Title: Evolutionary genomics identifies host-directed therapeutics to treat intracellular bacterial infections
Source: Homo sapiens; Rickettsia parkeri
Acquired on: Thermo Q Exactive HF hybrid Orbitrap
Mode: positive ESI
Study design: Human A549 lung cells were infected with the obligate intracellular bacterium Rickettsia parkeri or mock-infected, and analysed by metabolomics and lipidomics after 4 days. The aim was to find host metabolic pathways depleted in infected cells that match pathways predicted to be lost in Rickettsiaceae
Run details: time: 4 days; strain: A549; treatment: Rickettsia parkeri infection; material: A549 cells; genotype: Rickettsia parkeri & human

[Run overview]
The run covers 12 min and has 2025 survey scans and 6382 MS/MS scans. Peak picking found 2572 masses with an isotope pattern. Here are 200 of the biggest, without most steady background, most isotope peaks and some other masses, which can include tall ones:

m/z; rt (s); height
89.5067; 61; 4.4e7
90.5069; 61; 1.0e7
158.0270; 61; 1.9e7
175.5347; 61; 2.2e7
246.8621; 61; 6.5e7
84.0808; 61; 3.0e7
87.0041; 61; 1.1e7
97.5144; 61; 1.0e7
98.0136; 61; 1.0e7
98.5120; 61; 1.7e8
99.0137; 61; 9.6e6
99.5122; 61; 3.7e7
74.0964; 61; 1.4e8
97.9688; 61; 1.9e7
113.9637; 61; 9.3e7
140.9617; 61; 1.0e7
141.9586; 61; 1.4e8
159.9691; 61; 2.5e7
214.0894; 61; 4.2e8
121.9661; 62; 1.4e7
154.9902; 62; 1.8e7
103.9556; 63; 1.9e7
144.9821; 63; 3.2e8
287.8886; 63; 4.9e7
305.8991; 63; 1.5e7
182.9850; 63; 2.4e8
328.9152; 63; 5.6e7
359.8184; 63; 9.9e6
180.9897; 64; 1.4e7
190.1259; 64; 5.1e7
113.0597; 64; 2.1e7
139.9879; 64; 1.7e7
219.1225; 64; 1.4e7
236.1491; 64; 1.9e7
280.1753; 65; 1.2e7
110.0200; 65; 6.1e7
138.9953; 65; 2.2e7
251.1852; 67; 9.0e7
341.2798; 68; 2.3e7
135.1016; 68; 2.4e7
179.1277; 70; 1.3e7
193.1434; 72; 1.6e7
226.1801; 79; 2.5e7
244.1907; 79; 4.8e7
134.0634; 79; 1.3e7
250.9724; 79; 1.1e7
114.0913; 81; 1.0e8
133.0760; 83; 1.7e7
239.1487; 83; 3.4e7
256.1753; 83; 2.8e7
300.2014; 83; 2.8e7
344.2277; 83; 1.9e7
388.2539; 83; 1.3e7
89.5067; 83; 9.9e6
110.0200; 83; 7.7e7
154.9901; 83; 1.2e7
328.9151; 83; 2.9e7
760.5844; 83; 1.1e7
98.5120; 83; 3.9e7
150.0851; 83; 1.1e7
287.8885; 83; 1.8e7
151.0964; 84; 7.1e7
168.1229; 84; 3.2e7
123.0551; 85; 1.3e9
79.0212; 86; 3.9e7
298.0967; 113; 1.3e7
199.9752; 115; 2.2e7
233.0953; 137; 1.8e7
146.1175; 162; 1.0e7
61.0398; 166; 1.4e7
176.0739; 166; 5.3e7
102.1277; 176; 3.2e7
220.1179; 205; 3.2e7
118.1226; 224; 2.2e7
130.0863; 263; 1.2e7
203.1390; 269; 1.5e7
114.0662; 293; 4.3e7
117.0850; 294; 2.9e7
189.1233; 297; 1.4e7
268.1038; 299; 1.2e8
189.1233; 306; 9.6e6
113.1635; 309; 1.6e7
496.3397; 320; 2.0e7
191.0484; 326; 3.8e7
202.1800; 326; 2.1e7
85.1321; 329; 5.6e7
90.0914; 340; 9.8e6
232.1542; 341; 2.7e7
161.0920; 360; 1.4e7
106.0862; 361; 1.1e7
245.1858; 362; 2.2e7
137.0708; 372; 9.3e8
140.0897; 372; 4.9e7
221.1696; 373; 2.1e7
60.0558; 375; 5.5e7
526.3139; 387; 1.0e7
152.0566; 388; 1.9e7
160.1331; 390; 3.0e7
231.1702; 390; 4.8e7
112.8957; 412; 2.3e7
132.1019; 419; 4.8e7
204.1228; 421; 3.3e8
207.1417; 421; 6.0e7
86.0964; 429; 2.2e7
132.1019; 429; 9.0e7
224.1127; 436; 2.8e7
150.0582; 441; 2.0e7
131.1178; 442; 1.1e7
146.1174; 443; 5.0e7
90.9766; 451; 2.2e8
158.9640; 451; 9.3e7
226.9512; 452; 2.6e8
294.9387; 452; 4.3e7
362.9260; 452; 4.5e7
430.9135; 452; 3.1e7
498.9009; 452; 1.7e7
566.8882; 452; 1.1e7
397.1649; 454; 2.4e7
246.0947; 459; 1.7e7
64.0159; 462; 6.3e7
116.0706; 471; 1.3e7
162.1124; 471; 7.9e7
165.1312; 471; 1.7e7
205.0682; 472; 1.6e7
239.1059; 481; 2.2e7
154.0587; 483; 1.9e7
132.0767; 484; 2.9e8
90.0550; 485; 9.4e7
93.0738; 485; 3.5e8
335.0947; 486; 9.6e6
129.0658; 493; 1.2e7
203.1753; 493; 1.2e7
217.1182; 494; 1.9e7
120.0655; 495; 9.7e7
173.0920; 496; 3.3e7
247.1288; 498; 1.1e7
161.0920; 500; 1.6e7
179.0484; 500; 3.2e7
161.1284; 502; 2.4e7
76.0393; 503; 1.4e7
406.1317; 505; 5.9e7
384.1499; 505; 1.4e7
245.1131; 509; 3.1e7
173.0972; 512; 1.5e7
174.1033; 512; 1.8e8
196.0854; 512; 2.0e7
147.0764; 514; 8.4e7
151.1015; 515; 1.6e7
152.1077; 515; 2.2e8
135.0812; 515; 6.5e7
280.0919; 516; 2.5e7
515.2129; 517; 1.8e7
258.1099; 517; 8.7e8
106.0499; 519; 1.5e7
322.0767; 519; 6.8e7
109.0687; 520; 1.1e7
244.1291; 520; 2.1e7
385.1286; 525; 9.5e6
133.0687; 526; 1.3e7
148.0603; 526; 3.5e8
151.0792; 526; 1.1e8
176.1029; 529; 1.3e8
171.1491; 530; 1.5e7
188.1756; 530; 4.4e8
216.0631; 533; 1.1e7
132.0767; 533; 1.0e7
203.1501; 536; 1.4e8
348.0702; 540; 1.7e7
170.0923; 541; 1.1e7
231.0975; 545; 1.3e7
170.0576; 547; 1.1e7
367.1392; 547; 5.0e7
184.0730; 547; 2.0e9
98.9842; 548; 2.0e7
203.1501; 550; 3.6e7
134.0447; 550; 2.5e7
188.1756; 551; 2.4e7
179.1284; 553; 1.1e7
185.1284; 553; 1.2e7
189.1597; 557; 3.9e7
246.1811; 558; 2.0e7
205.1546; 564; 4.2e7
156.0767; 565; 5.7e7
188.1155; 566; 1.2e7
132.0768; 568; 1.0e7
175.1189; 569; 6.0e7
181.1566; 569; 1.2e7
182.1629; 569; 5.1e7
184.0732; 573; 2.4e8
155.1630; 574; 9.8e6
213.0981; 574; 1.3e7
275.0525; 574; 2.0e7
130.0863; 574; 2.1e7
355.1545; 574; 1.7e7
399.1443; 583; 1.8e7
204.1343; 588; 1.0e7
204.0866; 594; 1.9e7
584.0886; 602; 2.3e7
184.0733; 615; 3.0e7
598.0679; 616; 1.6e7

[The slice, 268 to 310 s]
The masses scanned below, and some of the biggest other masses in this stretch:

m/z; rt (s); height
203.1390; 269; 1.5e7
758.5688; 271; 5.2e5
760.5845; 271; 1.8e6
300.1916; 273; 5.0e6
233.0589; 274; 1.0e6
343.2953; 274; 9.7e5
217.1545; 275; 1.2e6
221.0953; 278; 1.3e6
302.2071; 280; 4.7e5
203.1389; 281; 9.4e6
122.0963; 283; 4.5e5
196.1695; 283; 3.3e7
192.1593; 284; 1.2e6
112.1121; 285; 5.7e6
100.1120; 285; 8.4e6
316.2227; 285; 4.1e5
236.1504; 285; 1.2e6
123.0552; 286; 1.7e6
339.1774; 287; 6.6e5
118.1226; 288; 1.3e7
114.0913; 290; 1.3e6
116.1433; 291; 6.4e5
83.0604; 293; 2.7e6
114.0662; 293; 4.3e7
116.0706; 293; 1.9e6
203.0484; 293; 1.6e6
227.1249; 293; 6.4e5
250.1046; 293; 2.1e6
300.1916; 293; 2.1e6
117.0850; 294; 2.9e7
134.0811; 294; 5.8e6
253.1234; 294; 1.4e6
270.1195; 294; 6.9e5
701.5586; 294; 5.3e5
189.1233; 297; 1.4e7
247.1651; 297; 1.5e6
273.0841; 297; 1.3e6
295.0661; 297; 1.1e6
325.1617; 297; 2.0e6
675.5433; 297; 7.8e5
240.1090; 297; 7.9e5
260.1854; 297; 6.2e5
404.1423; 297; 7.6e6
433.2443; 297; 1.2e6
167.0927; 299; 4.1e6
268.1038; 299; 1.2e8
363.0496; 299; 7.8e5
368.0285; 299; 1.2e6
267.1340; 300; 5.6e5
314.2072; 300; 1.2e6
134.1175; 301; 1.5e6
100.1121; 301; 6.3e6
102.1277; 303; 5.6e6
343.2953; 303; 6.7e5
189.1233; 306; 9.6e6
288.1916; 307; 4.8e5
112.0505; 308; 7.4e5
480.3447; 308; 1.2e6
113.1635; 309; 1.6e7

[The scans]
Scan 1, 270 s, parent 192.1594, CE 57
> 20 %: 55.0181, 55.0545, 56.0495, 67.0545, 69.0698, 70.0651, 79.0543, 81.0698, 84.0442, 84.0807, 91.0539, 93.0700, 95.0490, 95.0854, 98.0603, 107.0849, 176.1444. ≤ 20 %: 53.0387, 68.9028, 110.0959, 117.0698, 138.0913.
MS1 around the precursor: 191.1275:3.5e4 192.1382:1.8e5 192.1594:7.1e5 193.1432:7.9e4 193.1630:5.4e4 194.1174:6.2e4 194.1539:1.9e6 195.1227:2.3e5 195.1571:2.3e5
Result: Assigned product ions: 98.0603 C5H8NO+, 81.0698 C6H9+, 70.0651 C4H8N+, 67.0545 C5H7+. The ion is C9H22NO3+.

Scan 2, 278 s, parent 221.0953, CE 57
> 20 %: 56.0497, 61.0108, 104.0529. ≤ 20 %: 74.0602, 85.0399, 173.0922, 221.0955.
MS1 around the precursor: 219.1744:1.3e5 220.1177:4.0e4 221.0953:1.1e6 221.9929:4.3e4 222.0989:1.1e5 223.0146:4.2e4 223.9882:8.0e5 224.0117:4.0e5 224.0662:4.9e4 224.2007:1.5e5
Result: C8H17N2O3S+; most likely C8H16N2O3S as [M+H]+. No structure assigned. Class: Carboxylic acids and derivatives.
Candidates for C8H16N2O3S [M+H]+, with the chance of each:
- H-Met-Ala-OH, CSCCC(N)C(=O)NC(C)C(=O)O: 0.43
- Alanyl-methionine, CSCCC(NC(=O)C(C)N)C(=O)O: 0.21
- not listed: 0.36

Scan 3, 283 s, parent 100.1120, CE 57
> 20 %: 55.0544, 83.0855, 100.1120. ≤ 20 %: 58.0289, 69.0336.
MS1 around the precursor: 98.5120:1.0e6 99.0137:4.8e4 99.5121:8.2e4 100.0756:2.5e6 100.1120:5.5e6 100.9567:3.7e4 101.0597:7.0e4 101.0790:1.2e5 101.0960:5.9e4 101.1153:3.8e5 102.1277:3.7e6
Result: The ion is C6H14N+. Class: Organonitrogen compounds. Possibly formed in the source.

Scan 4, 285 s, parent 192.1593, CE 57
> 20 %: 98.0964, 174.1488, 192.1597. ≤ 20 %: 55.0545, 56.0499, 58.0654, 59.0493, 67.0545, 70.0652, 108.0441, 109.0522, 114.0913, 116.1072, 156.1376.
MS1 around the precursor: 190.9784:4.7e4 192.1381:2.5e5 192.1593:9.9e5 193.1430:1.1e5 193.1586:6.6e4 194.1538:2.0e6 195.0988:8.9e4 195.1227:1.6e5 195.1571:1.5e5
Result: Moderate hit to Triisopropanolamine, CC(O)CN(CC(C)O)CC(C)O; C9H21NO3 as [M+H]+. The formula is firmer than the structure.

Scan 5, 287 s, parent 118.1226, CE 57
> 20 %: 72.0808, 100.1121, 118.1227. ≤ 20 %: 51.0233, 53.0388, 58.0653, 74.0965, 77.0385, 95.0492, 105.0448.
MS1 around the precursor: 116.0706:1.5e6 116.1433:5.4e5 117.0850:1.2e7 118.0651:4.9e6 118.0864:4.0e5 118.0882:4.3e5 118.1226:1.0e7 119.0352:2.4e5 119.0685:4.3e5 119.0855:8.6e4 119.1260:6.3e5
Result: Best structure, with high confidence: N,N-Diethylethanolamine, CCN(CC)CCO (C6H15NO, [M+H]+). Class: Organonitrogen compounds.
Candidates for C6H15NO [M+H]+, with the chance of each:
- N,N-Diethylethanolamine, CCN(CC)CCO: 0.93
- not listed: 0.07

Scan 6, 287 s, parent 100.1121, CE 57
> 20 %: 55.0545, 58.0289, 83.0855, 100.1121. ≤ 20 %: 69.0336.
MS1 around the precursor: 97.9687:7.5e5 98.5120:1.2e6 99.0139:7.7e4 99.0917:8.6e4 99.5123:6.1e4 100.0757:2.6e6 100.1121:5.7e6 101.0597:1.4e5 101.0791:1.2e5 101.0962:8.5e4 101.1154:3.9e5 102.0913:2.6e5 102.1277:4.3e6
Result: The ion is C6H14N+. Class: Organonitrogen compounds. Possibly formed in the source.

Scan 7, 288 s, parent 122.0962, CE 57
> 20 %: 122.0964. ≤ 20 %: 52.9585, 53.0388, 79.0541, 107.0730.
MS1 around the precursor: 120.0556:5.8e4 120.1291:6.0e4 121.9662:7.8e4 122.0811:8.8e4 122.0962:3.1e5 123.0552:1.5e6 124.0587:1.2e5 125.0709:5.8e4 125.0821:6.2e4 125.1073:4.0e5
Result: The ion is C8H12N+.

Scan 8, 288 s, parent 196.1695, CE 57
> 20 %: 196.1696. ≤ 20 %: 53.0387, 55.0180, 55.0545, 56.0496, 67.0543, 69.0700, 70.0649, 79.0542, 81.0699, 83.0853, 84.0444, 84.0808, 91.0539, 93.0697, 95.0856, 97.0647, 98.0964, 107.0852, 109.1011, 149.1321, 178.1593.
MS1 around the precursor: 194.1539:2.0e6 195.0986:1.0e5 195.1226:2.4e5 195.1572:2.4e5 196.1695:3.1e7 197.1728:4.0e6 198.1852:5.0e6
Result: C12H22NO+; most likely C12H21NO as [M+H]+. No structure assigned.
Candidates for C12H21NO [M+H]+, with the chance of each:
- 5-[(E)-oct-1-enyl]pyrrolidin-2-one, CCCCCCC=CC1CCC(=O)N1: 0.16
- not listed: 0.84

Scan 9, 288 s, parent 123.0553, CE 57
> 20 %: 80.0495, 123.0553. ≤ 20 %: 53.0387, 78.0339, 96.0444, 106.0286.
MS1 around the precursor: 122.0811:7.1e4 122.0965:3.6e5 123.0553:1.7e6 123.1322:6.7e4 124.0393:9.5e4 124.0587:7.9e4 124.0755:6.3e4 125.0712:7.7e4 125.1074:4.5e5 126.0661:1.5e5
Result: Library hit: Nicotinamide; C6H6N2O; [M+H]+; NC(=O)c1cccnc1. Belongs to Organoheterocyclic compounds / Pyridines and derivatives.

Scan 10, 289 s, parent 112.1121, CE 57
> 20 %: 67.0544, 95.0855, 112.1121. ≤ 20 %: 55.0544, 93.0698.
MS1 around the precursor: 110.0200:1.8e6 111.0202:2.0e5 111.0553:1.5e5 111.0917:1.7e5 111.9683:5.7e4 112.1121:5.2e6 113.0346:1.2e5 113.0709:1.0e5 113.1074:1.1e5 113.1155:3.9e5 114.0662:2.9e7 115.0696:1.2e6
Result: The ion is C7H14N+.

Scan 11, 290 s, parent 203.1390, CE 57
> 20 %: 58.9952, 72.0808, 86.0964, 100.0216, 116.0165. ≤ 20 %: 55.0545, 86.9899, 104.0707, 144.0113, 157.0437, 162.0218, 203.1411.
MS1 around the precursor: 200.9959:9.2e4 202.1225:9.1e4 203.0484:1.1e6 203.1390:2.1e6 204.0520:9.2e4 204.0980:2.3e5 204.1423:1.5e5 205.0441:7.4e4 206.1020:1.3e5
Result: Peaks explained: 104.0707 C4H10NO2+, 86.0964 C5H12N+, 72.0808 C4H10N+, 55.0545 C4H7+. C9H19N2O3+; most likely C9H18N2O3 as [M+H]+. No structure assigned. Class: Carboxylic acids and derivatives.

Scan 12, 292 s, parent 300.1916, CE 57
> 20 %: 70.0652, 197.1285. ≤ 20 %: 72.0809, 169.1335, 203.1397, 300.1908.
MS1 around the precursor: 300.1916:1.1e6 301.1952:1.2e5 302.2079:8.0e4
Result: C14H26N3O4+; most likely C14H25N3O4 as [M+H]+. No structure assigned. Class: Carboxylic acids and derivatives.

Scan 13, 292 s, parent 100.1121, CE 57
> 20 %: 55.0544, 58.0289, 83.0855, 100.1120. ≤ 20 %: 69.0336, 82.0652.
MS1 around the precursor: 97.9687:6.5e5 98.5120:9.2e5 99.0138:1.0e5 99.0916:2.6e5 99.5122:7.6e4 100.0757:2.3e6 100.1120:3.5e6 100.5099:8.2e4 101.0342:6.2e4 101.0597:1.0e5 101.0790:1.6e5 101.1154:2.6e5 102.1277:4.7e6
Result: Neutral losses: H3N (ammonia) to 83.0855. C6H13N, seen as [M+H]+. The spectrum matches Cyclohexylamine, NC1CCCCC1 (MSI level 2). A positional isomer or stereoisomer could give the same spectrum. Class: Organonitrogen compounds.

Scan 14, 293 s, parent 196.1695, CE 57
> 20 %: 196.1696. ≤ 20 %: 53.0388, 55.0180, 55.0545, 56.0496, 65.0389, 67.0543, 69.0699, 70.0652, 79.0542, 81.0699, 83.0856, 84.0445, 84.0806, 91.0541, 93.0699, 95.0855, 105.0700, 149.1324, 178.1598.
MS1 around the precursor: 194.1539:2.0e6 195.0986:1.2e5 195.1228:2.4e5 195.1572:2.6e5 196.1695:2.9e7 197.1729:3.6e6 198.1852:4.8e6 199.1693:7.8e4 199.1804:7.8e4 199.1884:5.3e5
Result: C12H22NO+; most likely C12H21NO as [M+H]+. No structure assigned.
Candidates for C12H21NO [M+H]+, with the chance of each:
- 5-[(E)-oct-1-enyl]pyrrolidin-2-one, CCCCCCC=CC1CCC(=O)N1: 0.17
- not listed: 0.83

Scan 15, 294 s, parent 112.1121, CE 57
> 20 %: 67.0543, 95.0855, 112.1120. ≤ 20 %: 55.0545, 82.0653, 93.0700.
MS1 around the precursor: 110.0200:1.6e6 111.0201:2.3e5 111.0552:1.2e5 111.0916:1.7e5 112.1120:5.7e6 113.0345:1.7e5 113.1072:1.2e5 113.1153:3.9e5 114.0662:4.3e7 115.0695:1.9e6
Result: The ion is C7H14N+.

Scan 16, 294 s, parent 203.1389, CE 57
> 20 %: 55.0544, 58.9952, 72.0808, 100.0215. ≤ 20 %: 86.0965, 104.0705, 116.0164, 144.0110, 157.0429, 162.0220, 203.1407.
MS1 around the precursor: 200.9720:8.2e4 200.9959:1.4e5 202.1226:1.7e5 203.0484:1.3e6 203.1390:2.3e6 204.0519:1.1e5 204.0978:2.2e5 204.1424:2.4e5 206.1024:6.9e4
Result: Assigned ions: 86.0965 C5H12N+, 72.0808 C4H10N+, 55.0544 C4H7+. C9H19N2O3+; most likely C9H18N2O3 as [M+H]+. No structure assigned. Class: Carboxylic acids and derivatives.

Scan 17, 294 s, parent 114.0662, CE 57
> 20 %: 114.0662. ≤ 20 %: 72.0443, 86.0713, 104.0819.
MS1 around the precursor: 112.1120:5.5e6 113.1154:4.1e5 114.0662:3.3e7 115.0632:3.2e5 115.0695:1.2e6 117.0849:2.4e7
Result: Peaks explained: 86.0713 C3H8N3+, 72.0443 C3H6NO+. [M+H]+ of C4H7N3O, probably Creatinine, CN1CC(=O)NC1=N.
Candidates, with the chance of each:
- Creatinine, CN1CC(=O)NC1=N as [M+H]+: 0.71
- Creatine, CN(CC(=O)O)C(=N)N as [M+H-H2O]+: 0.05
- not listed: 0.24

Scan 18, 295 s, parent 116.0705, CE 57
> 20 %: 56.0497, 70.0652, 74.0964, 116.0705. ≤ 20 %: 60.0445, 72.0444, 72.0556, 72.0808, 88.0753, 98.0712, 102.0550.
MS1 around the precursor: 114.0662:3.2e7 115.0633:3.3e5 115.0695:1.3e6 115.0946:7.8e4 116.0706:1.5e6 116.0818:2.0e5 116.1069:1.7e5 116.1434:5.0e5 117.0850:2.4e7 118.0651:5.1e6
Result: Fragment formulas: 102.0550 C4H8NO2+, 72.0808 C4H10N+, 72.0444 C3H6NO+, 70.0652 C4H8N+, 60.0445 C2H6NO+, 56.0497 C3H6N+. [M+H]+ of C5H9NO2; best candidate, uncertain: Proline, O=C(O)C1CCCN1.
Candidates for C5H9NO2 [M+H]+, with the chance of each:
- Proline, O=C(O)C1CCCN1: 0.60
- not listed: 0.40

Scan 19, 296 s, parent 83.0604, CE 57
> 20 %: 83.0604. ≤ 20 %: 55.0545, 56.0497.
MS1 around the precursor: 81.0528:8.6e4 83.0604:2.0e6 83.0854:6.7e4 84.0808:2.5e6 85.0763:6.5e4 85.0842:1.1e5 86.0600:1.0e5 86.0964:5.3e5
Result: C4H7N2+; most likely C4H6N2 as [M+H]+. No structure assigned.

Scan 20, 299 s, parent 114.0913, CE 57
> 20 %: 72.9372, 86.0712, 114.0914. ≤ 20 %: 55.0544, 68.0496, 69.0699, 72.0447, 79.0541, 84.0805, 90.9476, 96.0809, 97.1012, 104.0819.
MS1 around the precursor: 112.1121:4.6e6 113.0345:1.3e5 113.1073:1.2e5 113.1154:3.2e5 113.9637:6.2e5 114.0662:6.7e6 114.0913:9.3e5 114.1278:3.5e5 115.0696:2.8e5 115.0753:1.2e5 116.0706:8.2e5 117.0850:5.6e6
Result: The ion is C6H12NO+. The spectrum may be mixed.

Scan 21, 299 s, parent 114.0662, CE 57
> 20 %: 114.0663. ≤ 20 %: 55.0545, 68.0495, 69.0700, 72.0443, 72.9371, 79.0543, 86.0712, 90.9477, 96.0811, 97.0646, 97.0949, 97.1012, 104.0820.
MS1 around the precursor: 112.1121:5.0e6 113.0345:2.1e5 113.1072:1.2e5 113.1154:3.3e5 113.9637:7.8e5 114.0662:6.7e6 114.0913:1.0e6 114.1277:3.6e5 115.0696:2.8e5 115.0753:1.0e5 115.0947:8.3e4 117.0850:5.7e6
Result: C4H8N3O+; most likely C4H7N3O as [M+H]+. No structure assigned.

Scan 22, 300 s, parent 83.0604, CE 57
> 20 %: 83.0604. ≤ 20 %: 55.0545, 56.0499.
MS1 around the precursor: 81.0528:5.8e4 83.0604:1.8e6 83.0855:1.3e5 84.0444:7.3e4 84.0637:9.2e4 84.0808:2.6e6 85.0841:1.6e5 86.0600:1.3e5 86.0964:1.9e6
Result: C4H7N2+; most likely C4H6N2 as [M+H]+. No structure assigned.

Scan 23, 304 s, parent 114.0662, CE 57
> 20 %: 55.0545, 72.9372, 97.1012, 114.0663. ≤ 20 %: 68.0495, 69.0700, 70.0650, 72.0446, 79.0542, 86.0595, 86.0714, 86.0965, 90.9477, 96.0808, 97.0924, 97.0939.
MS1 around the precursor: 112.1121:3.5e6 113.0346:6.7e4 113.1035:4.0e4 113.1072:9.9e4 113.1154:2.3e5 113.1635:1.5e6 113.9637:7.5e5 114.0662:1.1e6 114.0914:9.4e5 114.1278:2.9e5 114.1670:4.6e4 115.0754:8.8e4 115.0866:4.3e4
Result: Tentative composition C4H8N3O+. The spectrum may be mixed.

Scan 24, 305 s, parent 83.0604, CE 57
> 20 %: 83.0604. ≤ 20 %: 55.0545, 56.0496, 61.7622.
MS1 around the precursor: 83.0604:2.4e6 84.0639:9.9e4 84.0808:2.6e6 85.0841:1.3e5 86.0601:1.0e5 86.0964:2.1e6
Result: C4H7N2+; most likely C4H6N2 as [M+H]+. No structure assigned.
Candidates for C4H6N2 [M+H]+, with the chance of each:
- Fomepizole, Cc1cn[nH]c1: 0.35
- 4-methylimidazole, Cc1cnc[nH]1: 0.05
- N-methylpyrazole, Cn1cccn1: 0.04
- 5-methyl-1H-pyrazole, Cc1ccn[nH]1: 0.03
- 1-Methylimidazole, Cn1ccnc1: 0.03
- not listed: 0.50

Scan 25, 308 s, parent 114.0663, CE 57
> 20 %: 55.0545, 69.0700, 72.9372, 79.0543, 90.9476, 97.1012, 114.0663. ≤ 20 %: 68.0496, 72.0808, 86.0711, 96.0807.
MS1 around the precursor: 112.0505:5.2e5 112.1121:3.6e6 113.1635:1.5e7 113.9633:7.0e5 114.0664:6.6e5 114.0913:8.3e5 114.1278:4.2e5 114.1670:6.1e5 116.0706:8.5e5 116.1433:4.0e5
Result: Tentative composition C4H8N3O+. The spectrum may be mixed.

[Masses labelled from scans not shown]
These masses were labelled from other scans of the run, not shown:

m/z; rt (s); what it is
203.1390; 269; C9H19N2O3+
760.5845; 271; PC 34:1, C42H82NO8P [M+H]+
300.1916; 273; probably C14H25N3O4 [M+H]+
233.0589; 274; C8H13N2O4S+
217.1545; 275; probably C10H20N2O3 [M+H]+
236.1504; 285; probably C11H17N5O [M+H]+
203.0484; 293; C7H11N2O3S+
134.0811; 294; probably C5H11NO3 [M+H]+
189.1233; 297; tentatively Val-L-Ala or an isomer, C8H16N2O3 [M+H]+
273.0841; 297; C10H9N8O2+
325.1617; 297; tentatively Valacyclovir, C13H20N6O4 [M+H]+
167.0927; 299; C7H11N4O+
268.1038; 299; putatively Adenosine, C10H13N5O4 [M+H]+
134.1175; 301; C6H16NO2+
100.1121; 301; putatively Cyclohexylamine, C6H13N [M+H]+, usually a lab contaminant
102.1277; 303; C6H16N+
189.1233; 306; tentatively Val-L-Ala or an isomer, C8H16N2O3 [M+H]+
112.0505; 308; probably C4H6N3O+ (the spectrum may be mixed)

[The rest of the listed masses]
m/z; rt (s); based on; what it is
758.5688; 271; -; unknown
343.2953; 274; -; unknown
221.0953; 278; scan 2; probably C8H16N2O3S [M+H]+
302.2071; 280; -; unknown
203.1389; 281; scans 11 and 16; probably C9H18N2O3 [M+H]+
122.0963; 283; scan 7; C8H12N+
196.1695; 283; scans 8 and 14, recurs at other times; probably C12H21NO [M+H]+ (perhaps background, or a peak's tail)
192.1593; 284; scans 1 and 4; tentatively Triisopropanolamine or an isomer, C9H21NO3 [M+H]+, usually a lab contaminant
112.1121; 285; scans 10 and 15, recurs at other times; C7H14N+ (perhaps background, or a peak's tail)
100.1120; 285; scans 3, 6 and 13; putatively Cyclohexylamine, C6H13N [M+H]+, usually a lab contaminant
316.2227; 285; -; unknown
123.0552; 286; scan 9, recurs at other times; putatively Nicotinamide, C6H6N2O [M+H]+ (perhaps background, or a peak's tail)
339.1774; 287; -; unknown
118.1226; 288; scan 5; N,N-Diethylethanolamine, C6H15NO [M+H]+, usually a lab contaminant
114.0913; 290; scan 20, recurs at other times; probably C6H12NO+ (the spectrum may be mixed) (perhaps background, or a peak's tail)
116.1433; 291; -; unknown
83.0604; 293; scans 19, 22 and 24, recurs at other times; probably C4H6N2 [M+H]+ (perhaps background, or a peak's tail)
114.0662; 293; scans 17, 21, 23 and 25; likely Creatinine, C4H7N3O [M+H]+
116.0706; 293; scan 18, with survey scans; probably an isotope peak of 114.0662, and not the ion that its scan alone suggests
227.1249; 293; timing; probably [2M+H]+ of the molecule that gives 114.0662 (likely Creatinine)
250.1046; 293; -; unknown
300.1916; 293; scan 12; probably C14H25N3O4 [M+H]+
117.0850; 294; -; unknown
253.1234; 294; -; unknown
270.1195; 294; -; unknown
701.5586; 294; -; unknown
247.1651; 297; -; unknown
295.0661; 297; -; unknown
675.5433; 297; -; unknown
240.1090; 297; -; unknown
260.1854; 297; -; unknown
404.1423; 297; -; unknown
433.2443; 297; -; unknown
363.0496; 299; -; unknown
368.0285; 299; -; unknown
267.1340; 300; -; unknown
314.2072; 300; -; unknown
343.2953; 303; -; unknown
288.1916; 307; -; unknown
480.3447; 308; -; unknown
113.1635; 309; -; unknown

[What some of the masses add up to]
- At 293 s, 2 masses probably come from one molecule, likely Creatinine (C4H7N3O): 114.0662 [M+H]+ and 227.1249 [2M+H]+.